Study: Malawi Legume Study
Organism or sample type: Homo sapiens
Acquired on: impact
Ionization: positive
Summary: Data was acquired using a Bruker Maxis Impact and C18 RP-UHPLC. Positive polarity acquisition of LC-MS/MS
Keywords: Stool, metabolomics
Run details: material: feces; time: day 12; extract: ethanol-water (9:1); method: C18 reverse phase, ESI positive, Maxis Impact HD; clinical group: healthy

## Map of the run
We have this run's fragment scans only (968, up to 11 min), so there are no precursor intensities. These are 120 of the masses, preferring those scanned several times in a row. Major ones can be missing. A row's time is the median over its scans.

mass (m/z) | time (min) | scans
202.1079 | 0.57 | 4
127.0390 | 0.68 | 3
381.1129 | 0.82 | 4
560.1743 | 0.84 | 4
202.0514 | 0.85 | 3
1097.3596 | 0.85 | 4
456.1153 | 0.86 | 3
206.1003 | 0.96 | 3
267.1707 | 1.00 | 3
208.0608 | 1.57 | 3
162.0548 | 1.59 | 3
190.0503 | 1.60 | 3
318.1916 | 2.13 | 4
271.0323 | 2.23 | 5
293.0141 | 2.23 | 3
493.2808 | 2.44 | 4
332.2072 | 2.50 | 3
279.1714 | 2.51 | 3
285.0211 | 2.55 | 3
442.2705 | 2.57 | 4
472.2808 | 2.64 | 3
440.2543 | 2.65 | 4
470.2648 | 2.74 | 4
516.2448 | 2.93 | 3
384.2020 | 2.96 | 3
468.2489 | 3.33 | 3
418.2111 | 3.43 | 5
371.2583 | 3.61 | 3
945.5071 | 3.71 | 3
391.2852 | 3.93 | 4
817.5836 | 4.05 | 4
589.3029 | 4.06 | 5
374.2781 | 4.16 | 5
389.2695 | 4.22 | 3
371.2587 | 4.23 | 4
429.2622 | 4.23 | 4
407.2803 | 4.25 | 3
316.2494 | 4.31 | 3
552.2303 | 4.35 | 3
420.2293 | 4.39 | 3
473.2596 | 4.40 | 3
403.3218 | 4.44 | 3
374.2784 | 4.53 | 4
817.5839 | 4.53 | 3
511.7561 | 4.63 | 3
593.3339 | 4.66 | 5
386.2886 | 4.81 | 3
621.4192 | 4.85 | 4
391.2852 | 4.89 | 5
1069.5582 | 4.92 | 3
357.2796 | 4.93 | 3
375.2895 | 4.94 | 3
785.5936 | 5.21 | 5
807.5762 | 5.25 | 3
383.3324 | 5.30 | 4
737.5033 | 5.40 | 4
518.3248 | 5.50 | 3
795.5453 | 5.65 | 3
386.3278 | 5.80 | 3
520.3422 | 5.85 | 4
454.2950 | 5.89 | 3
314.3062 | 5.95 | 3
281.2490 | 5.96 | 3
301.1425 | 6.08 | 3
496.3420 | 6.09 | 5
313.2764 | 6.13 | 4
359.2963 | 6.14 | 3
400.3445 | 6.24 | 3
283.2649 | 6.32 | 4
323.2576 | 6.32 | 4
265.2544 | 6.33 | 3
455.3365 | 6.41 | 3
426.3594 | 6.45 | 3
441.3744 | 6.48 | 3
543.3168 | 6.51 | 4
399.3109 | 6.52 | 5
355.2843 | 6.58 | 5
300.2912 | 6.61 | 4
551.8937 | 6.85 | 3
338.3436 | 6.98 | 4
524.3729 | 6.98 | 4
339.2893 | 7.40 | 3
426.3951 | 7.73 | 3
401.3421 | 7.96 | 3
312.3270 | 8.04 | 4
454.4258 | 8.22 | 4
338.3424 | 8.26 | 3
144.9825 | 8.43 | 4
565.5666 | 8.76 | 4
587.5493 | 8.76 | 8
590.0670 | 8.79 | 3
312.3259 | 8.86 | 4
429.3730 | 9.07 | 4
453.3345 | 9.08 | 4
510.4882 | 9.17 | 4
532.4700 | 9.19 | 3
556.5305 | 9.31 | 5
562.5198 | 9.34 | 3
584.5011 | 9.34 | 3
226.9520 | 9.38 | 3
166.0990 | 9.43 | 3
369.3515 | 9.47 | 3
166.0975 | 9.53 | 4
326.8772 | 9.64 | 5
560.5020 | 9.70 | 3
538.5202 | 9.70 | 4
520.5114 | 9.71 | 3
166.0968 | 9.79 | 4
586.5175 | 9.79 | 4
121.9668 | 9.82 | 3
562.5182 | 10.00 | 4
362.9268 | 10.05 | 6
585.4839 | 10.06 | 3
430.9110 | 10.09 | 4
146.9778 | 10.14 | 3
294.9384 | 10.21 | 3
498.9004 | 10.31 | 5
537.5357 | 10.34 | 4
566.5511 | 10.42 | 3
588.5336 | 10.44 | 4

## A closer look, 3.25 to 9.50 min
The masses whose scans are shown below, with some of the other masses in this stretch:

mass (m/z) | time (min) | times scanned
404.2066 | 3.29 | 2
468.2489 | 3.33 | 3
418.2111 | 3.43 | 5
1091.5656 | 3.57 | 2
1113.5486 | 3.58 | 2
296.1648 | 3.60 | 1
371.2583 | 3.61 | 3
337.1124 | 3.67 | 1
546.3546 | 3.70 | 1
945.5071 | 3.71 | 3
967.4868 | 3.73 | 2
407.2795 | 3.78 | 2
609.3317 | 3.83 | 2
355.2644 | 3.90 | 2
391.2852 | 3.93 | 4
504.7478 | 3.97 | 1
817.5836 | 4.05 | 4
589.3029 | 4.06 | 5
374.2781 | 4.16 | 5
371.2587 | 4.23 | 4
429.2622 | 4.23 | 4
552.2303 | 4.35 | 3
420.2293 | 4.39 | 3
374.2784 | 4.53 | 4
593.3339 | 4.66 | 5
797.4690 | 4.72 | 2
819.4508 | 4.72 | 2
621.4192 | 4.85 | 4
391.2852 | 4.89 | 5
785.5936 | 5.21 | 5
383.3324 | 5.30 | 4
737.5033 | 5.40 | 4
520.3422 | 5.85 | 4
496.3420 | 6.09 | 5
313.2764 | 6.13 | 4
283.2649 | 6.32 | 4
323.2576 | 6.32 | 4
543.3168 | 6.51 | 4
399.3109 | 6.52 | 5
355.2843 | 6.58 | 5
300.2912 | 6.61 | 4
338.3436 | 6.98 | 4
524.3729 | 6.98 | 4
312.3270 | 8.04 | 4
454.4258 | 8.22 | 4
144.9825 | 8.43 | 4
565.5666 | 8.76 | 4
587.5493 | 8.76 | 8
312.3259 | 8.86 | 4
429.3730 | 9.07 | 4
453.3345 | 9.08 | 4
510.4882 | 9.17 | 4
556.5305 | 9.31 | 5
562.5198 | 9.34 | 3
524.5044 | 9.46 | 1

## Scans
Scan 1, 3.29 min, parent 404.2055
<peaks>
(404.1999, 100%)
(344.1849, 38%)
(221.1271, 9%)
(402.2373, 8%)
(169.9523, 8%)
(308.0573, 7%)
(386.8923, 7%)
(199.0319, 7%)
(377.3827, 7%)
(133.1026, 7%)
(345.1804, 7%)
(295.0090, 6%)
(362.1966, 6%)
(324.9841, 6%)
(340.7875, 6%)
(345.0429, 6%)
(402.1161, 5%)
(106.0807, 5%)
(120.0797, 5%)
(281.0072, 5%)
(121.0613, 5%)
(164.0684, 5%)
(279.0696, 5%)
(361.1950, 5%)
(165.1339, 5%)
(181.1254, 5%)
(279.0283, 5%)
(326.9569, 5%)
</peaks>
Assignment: Neutral losses: C2H2O to 362.1966, C2H4O2 to 344.1849. Small ions: 133.1026 C10H13+.

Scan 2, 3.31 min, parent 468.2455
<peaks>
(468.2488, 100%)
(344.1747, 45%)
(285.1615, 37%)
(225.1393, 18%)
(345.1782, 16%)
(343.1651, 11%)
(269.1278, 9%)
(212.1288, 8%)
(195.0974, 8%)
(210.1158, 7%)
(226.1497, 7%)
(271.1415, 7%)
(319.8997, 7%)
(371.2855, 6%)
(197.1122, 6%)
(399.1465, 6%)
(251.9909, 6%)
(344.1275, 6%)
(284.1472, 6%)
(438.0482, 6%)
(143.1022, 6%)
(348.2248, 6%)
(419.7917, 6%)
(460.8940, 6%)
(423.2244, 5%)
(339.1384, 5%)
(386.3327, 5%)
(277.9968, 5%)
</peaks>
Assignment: Neutral losses: CH3NO to 423.2244.

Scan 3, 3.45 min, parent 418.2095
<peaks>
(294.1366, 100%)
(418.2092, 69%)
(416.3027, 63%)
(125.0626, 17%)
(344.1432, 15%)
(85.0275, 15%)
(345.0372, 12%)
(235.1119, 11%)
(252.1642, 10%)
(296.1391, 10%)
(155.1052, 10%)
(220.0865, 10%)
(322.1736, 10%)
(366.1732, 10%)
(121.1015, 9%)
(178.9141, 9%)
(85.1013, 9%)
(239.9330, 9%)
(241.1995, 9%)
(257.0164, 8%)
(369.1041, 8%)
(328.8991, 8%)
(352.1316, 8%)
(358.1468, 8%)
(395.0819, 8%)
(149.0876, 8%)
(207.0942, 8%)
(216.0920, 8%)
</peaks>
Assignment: Ion formula probably C25H28N3O3+. A better scan would help confirm this.
Chance of each structure: Milveterol, O=CNc1cc(C(O)CNCCc2ccc(NCC(O)c3ccccc3)cc2)ccc1O as [M+H-H2O]+ 6% | CCc1cc(C(=O)OOCc2ccccc2)c(C)nc1-c1ccc2c(ccn2C)c1 as [M+NH4]+ 4% | not listed 90%
Peaks: 85.0275 = C4H5O2+ | 85.1013 = C6H13+ | 121.1015 = C9H13+ | 220.0865 = C14H10N3+ | 235.1119 = C17H15O+ | 358.1468 = C23H20NO3+ loss of C2H8N2 | 418.2092 = C25H28N3O3+ precursor

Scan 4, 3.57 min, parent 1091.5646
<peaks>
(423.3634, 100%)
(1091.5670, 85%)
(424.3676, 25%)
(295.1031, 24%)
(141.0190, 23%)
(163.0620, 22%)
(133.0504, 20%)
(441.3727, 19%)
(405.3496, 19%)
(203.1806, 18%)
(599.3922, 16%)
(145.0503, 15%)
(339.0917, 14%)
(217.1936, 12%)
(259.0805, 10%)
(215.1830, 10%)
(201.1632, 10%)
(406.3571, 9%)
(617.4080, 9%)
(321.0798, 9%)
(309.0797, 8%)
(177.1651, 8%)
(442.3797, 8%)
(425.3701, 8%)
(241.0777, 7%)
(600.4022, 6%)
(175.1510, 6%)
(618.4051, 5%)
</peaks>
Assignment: Level 3: related to the [M+H]+ ion of a known compound, CC1(C)CCC2(COC3OC(CO)C(O)C(O)C3O)C(O)CC3(C)C(=CCC4C5(C)CCC(OC6OC(COC7OC(COC8OCC(O)C(O)C8O)C(O)C(O)C7O)C(O)C(O)C6O)C(C)(C)C5CCC43C)C2C1, with +O -H2 (+13.9793 Da). That gives C53H86O23 ([M+H]+). The scaffold is a hypothesis.
Peaks: 133.0504 = C5H9O4+ | 141.0190 = C6H5O4+ | 145.0503 = C6H9O4+ | 177.1651 = C13H21+ | 201.1632 = C15H21+ | 203.1806 = C15H23+ | 217.1936 = C16H25+ | 259.0805 = C11H15O7+ | 295.1031 = C11H19O9+ | 309.0797 = C11H17O10+ | 339.0917 = C12H19O11+ | 405.3496 = C30H45+ | 423.3634 = C30H47O+ | 441.3727 = C30H49O2+ | 1091.5670 = C53H87O23+ precursor

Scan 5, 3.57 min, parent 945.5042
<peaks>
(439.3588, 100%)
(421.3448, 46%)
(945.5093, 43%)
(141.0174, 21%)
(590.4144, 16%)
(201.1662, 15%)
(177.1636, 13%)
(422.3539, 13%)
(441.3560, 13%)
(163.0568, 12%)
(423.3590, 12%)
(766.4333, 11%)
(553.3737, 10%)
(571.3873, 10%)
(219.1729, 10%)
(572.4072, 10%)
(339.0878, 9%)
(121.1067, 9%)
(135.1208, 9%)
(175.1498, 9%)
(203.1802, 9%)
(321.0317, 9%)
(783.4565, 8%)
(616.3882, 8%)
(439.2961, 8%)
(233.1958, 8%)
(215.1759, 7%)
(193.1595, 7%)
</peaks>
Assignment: Likely formula C47H76O19 ([M+H]+, ion C47H77O19+).
Chance of each structure for C47H76O19 [M+H]+: Kudzusaponin SA2, CC1(C)CC2C3=CCC4C5(C)CCC(OC6OC(C(=O)O)C(O)C(O)C6OC6OC(CO)C(O)C(O)C6O)C(C)(CO)C5CCC4(C)C3(C)CCC2(C)C(OC2OCC(O)C(O)C2O)C1O 28% | CC1(C)CC2C3=CCC4C5(C)CCC(OC6OC(C(=O)O)C(O)C(O)C6OC6OC(CO)C(O)C(O)C6O)C(C)(CO)C5CCC4(C)C3(C)CCC2(C)C(O)C1OC1OCC(O)C(O)C1O 15% | CC1(C)CC2C3=CCC4C5(C)CCC(OC6OC(C(=O)O)C(O)C(O)C6O)C(C)(CO)C5CCC4(C)C3(C)CCC2(C)C(OC2OCC(O)C(OC3OC(CO)C(O)C(O)C3O)C2O)C1O 6% | not listed 51%
Peaks: 141.0174 = C6H5O4+ | 177.1636 = C13H21+ | 193.1595 = C13H21O+ | 203.1802 = C15H23+ | 219.1729 = C15H23O+ | 339.0878 = C19H15O6+ | 421.3448 = C30H45O+ | 423.3590 = C30H47O+ | 439.3588 = C30H47O2+ | 441.3560 = C26H49O5+ | 553.3737 = C31H53O8+ | 571.3873 = C31H55O9+ | 945.5093 = C47H77O19+ precursor

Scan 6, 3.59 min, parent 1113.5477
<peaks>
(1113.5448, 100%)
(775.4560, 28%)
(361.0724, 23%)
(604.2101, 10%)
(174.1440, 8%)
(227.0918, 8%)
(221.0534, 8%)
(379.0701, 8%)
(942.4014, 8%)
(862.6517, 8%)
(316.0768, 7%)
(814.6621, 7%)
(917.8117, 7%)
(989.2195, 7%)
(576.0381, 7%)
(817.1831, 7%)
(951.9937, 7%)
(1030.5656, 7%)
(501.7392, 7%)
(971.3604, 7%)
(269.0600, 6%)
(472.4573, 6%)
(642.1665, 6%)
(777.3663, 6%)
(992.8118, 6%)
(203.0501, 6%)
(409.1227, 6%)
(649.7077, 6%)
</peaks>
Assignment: Comes out with scan 4, and together they fit one molecule, C53H86O23, as [M+H]+ there and [M+Na]+ here. The ion is then C53H86NaO23+.

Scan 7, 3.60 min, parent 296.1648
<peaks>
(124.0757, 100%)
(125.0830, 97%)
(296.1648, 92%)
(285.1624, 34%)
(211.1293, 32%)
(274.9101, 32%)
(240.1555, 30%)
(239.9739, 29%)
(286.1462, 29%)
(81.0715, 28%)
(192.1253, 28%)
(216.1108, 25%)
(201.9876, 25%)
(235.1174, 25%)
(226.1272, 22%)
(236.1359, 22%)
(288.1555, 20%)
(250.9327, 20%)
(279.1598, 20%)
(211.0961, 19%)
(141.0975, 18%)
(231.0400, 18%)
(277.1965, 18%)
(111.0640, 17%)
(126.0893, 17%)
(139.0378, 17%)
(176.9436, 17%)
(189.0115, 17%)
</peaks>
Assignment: Ion formula probably C19H22NO2+. Some main peaks are unassigned, so the spectrum may be mixed.

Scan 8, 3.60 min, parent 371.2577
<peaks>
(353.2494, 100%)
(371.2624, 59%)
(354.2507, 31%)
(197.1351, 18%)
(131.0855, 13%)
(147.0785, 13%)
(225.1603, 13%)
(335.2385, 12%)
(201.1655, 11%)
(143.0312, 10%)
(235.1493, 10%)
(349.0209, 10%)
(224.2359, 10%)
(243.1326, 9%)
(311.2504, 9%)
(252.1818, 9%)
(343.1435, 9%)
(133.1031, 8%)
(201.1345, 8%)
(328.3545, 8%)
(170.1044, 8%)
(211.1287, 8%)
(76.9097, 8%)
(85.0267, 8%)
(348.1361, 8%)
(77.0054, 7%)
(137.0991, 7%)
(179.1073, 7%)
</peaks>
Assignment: Neutral losses: 2 H2O to 335.2385. Small ions: 131.0855 C10H11+.

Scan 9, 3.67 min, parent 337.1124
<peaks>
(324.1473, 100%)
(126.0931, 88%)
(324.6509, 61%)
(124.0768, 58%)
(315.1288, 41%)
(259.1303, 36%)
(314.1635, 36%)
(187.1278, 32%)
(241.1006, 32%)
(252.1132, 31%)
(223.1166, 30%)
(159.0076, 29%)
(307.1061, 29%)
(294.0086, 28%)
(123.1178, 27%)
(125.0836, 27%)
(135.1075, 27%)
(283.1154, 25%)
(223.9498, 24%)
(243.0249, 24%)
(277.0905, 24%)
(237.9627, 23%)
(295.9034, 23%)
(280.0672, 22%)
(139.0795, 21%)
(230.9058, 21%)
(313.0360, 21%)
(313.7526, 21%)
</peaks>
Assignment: Neutral losses: C2H4O2 to 277.0905. Small ions: 124.0768 C7H10NO+, 123.1178 C9H15+.

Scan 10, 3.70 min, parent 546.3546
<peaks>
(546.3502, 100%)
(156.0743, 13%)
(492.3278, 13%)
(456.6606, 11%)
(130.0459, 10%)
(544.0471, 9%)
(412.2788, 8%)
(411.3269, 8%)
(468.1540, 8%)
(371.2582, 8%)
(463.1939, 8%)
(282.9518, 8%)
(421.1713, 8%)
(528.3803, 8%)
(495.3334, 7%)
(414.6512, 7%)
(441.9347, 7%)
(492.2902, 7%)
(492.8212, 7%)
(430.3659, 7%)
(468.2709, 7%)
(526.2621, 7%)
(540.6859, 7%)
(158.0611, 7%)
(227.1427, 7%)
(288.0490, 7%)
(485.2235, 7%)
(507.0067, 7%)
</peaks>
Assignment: Ion formula probably C30H48N3O6+. A better scan would help confirm this.

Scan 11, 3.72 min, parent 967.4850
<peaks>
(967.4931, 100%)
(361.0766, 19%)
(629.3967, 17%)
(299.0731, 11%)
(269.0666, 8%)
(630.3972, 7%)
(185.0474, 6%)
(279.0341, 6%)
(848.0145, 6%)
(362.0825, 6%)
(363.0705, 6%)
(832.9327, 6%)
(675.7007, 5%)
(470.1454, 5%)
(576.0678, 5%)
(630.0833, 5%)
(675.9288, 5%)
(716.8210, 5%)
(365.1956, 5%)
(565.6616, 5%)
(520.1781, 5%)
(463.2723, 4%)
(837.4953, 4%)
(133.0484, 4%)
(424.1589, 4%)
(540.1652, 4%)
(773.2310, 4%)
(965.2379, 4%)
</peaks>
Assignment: Appears at about the same time as scan 5, and together they fit one molecule, C47H76O19, as [M+H]+ there and [M+Na]+ here. The ion is then C47H76NaO19+.

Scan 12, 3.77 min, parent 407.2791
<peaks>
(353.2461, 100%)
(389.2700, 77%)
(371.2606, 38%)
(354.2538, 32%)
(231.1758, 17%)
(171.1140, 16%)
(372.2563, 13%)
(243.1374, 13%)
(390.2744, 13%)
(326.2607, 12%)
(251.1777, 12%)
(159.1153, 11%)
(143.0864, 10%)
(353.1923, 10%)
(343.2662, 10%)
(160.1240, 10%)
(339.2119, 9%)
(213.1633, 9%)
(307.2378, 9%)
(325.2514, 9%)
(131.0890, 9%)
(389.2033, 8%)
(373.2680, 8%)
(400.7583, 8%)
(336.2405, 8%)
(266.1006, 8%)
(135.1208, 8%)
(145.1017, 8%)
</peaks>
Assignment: [M+H]+ of C24H38O5; best candidate, uncertain: 3-alpha-7-beta-12-keto, CC(CCC(=O)O)C1CCC2C3C(O)CC4CC(O)CCC4(C)C3CC(=O)C12C. Likely class: Steroids and steroid derivatives.
Chance of each structure for C24H38O5 [M+H]+: 3-alpha-7-beta-12-keto, CC(CCC(=O)O)C1CCC2C3C(O)CC4CC(O)CCC4(C)C3CC(=O)C12C 53% | 3alpha,12beta-Dihydroxy-11-oxo-5beta-cholan-24-oic Acid, CC(CCC(=O)O)C1CCC2C3CCC4CC(O)CCC4(C)C3C(=O)C(O)C12C 5% | CC(CCC(=O)O)C1CC(=O)C2C3CCC4CC(O)CCC4(C)C3CC(O)C12C 4% | not listed 38%
Peaks: 143.0864 = C11H11+ | 145.1017 = C11H13+ | 213.1633 = C16H21+ | 231.1758 = C16H23O+ | 325.2514 = C23H33O+ | 353.2461 = C24H33O2+ loss of 3 H2O | 371.2606 = C24H35O3+ loss of 2 H2O | 389.2700 = C24H37O4+ loss of H2O

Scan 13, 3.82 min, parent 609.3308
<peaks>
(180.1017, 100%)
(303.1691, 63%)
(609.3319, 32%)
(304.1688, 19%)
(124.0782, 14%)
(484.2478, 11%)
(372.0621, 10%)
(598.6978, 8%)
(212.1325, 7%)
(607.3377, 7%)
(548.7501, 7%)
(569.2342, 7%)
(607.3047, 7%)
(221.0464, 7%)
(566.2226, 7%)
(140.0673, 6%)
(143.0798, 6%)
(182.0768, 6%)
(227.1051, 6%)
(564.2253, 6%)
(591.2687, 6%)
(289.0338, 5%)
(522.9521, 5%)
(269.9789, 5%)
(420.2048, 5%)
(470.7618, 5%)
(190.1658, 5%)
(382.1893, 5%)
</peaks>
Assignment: Ion formula probably C33H45N4O7+. Likely class: Tetrapyrroles and derivatives.
Peaks: 180.1017 = C10H14NO2+ | 182.0768 = C4H12N3O5+ | 303.1691 = C17H23N2O3+ | 304.1688 = C21H22NO+ | 609.3319 = C33H45N4O7+ precursor

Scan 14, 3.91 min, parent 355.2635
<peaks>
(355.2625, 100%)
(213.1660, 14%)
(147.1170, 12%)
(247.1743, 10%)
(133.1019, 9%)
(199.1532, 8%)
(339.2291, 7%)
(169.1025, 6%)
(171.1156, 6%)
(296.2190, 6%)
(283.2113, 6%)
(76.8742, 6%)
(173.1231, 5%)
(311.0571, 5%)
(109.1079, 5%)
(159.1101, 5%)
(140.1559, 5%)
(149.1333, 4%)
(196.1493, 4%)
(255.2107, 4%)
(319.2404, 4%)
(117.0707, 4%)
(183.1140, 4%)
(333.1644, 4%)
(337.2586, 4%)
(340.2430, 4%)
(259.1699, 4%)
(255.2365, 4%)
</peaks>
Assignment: Ion formula probably C24H35O2+. Possibly formed in the source.

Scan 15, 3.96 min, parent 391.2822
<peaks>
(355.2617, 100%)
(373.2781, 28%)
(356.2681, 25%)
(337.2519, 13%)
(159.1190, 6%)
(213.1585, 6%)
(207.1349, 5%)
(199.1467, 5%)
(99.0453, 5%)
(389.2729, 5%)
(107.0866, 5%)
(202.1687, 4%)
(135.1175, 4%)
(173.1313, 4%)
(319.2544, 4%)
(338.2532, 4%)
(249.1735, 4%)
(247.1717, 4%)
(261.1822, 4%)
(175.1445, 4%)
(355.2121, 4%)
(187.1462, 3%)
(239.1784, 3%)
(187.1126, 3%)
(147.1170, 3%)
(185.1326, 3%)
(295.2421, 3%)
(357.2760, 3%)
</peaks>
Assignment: Composition C24H39O4+; not identified further. A better scan would help confirm this.
Peaks: 99.0453 = C5H7O2+ | 107.0866 = C8H11+ | 135.1175 = C10H15+ | 173.1313 = C13H17+ | 199.1467 = C15H19+ | 337.2519 = C24H33O+ loss of 3 H2O | 355.2617 = C24H35O2+ loss of 2 H2O

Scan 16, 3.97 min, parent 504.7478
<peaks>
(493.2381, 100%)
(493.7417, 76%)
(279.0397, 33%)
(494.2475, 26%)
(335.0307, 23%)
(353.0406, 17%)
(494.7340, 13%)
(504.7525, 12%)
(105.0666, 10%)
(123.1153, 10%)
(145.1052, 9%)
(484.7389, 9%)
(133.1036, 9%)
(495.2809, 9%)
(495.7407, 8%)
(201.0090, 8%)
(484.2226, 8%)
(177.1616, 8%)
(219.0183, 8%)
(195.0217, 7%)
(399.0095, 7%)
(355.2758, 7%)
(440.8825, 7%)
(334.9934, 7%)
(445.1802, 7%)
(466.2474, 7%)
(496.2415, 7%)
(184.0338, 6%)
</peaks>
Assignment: No annotation.

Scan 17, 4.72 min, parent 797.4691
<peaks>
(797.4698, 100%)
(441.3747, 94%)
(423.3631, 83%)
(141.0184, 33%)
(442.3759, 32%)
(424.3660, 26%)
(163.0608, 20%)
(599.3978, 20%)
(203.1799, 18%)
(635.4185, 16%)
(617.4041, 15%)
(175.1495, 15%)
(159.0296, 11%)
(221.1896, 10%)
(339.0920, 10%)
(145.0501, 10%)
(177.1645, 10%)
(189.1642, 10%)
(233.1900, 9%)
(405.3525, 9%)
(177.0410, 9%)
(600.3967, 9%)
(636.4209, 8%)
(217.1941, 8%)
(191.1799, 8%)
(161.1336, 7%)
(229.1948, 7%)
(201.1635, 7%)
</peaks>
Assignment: [M+H]+ of C42H68O14; a weak lead is Soyasaponin III, CC1(C)CC(O)C2(C)CCC3(C)C(=CCC4C5(C)CCC(OC6OC(C(=O)O)C(O)C(O)C6OC6OC(CO)C(O)C(O)C6O)C(C)(CO)C5CCC43C)C2C1 or something close to it. Likely class: Prenol lipids.
Peaks: 141.0184 = C6H5O4+ | 145.0501 = C6H9O4+ | 159.0296 = C6H7O5+ | 161.1336 = C12H17+ | 163.0608 = C6H11O5+ | 175.1495 = C13H19+ | 177.1645 = C13H21+ | 189.1642 = C14H21+ | 191.1799 = C14H23+ | 201.1635 = C15H21+ | 203.1799 = C15H23+ | 217.1941 = C16H25+ | 221.1896 = C15H25O+ | 229.1948 = C17H25+ | 233.1900 = C16H25O+ | 339.0920 = C12H19O11+ | 405.3525 = C30H45+ | 423.3631 = C30H47O+ | 441.3747 = C30H49O2+ | 617.4041 = C36H57O8+ | 635.4185 = C36H59O9+ | 797.4698 = C42H69O14+ precursor

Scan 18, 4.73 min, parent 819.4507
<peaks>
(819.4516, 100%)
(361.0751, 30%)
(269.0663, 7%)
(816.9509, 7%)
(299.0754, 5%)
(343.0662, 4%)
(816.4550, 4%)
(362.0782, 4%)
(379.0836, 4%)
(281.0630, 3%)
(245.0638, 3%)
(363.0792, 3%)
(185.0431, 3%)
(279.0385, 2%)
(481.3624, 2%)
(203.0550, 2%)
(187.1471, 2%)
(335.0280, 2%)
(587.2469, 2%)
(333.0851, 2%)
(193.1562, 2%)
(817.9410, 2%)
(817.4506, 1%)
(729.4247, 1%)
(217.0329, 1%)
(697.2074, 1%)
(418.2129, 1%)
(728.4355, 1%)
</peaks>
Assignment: Comes out with scan 17, and the two masses fit one molecule, C42H68O14, as [M+H]+ there and [M+Na]+ here. The ion is then C42H68NaO14+.
Chance of each structure for C42H68O14 [M+Na]+: Soyasaponin III, CC1(C)CC(O)C2(C)CCC3(C)C(=CCC4C5(C)CCC(OC6OC(C(=O)O)C(O)C(O)C6OC6OC(CO)C(O)C(O)C6O)C(C)(CO)C5CCC43C)C2C1 44% | CC1(C)CCC2(CO)C(O)CC3(C)C(=CCC4C5(C)CCC(OC6OC(C(=O)O)C(O)C(O)C6OC6OC(CO)C(O)C(O)C6O)C(C)(C)C5CCC43C)C2C1 8% | CC1(C)CC2C3=CCC4C5(C)CCC(OC6OC(C(=O)O)C(O)C(O)C6OC6OC(CO)C(O)C(O)C6O)C(C)(CO)C5CCC4(C)C3(C)CCC2(C)CC1O 7% | CC1(C)CCC2(C(=O)O)CCC3(C)C(CCC4C5(C)CCCC(C)(OC6OC(C(=O)O)C(O)C(O)C6OC6OC(CO)C(O)C(O)C6O)C5CCC43C)C2(C)C1 6% | CC1(C)CCC2(CO)C(O)CC3(C)C(=CCC4C5(C)CCC(OC6OC(C(=O)O)C(O)C(OC7OC(CO)C(O)C(O)C7O)C6O)C(C)(C)C5CCC43C)C2C1 4% | not listed 31%
Peaks: 193.1562 = C11H22NaO+ | 203.0550 = C8H11O6+ | 269.0663 = C12H13O7+ | 281.0630 = C11H14NaO7+ | 481.3624 = C30H50NaO3+ | 587.2469 = C29H40NaO11+ | 819.4516 = C42H68NaO14+ precursor

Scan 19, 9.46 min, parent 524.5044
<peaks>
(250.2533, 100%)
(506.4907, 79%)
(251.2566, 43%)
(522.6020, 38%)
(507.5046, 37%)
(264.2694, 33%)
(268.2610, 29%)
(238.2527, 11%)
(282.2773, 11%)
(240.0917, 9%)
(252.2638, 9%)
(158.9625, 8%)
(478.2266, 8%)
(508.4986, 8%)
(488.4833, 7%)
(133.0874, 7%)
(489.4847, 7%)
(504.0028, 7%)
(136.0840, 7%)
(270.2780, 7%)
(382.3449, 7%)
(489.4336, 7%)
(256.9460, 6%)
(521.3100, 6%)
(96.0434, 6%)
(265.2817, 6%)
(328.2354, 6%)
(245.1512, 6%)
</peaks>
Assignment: Level 3: Cer 33:1;O2 | C33H65NO3 | [M+H]+.
Peaks: 96.0434 = C5H6NO+ | 238.2527 = C16H32N+ | 250.2533 = C17H32N+ | 264.2694 = C18H34N+ | 270.2780 = C17H36NO+ | 282.2773 = C18H36NO+ | 488.4833 = C33H62NO+ loss of 2 H2O | 506.4907 = C33H64NO2+ loss of H2O

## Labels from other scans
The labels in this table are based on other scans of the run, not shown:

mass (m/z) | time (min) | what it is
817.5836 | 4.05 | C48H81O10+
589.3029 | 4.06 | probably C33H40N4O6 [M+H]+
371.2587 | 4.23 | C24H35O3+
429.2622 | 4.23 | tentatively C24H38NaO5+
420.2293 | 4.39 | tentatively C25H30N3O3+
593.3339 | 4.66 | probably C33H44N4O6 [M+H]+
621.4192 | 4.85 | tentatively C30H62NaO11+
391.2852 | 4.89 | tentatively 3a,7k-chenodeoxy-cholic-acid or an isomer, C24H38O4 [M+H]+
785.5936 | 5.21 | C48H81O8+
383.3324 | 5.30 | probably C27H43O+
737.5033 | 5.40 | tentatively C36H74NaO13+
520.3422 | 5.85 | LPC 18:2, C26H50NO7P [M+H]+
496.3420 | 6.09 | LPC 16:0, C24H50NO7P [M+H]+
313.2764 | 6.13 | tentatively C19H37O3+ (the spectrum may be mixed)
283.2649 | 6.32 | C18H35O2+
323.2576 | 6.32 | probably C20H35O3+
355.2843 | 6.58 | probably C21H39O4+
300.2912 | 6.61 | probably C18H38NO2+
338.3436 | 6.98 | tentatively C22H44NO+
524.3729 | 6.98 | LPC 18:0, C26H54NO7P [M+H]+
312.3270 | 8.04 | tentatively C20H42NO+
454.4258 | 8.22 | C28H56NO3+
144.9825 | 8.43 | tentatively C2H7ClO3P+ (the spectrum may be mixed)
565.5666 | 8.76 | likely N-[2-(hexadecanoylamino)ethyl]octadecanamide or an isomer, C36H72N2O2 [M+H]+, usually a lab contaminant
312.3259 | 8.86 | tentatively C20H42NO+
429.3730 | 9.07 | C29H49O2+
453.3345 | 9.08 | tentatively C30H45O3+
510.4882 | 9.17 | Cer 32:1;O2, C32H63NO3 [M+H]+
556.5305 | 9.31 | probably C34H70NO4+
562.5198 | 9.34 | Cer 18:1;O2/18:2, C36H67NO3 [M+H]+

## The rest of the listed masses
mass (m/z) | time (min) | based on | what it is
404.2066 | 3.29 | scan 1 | unassigned
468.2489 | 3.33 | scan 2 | unassigned
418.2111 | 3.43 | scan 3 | tentatively C25H28N3O3+
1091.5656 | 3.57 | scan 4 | probably C53H86O23 [M+H]+
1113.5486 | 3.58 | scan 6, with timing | probably [M+Na]+ of the molecule that gives 1091.5656 (C53H86O23)
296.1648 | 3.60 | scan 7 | tentatively C19H22NO2+ (the spectrum may be mixed)
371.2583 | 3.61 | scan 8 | unassigned
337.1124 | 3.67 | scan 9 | unassigned
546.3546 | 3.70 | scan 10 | tentatively C30H48N3O6+
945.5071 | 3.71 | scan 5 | probably C47H76O19 [M+H]+
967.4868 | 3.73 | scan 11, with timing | probably [M+Na]+ of the molecule that gives 945.5071 (C47H76O19)
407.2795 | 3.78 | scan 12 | tentatively 3-alpha-7-beta-12-keto, C24H38O5 [M+H]+
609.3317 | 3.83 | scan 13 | tentatively C33H45N4O7+
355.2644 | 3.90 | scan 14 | tentatively C24H35O2+
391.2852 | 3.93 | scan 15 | probably C24H39O4+
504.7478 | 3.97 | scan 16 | unassigned
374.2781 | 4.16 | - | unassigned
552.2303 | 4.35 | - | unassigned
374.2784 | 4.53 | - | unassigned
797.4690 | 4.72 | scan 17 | tentatively Soyasaponin III or an isomer, C42H68O14 [M+H]+
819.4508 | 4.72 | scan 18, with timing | probably [M+Na]+ of the molecule that gives 797.4690 (tentatively Soyasaponin III or an isomer)
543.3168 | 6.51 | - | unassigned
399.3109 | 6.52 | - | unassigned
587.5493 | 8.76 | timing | probably [M+Na]+ of the molecule that gives 565.5666 (likely N-[2-(hexadecanoylamino)ethyl]octadecanamide or an isomer), usually a lab contaminant
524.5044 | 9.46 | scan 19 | Cer 33:1;O2, C33H65NO3 [M+H]+

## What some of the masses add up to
- At 3.57 min, 2 masses probably come from one molecule, C53H86O23: 1091.5656 [M+H]+ and 1113.5486 [M+Na]+.
- At 3.71 min, 2 masses probably come from one molecule, C47H76O19: 945.5071 [M+H]+ and 967.4868 [M+Na]+.
- At 4.72 min, 2 masses probably come from one molecule, tentatively Soyasaponin III or an isomer (C42H68O14): 797.4690 [M+H]+ and 819.4508 [M+Na]+.
- At 8.76 min, 2 masses probably come from one molecule, likely N-[2-(hexadecanoylamino)ethyl]octadecanamide or an isomer (C36H72N2O2), usually a lab contaminant: 565.5666 [M+H]+ and 587.5493 [M+Na]+.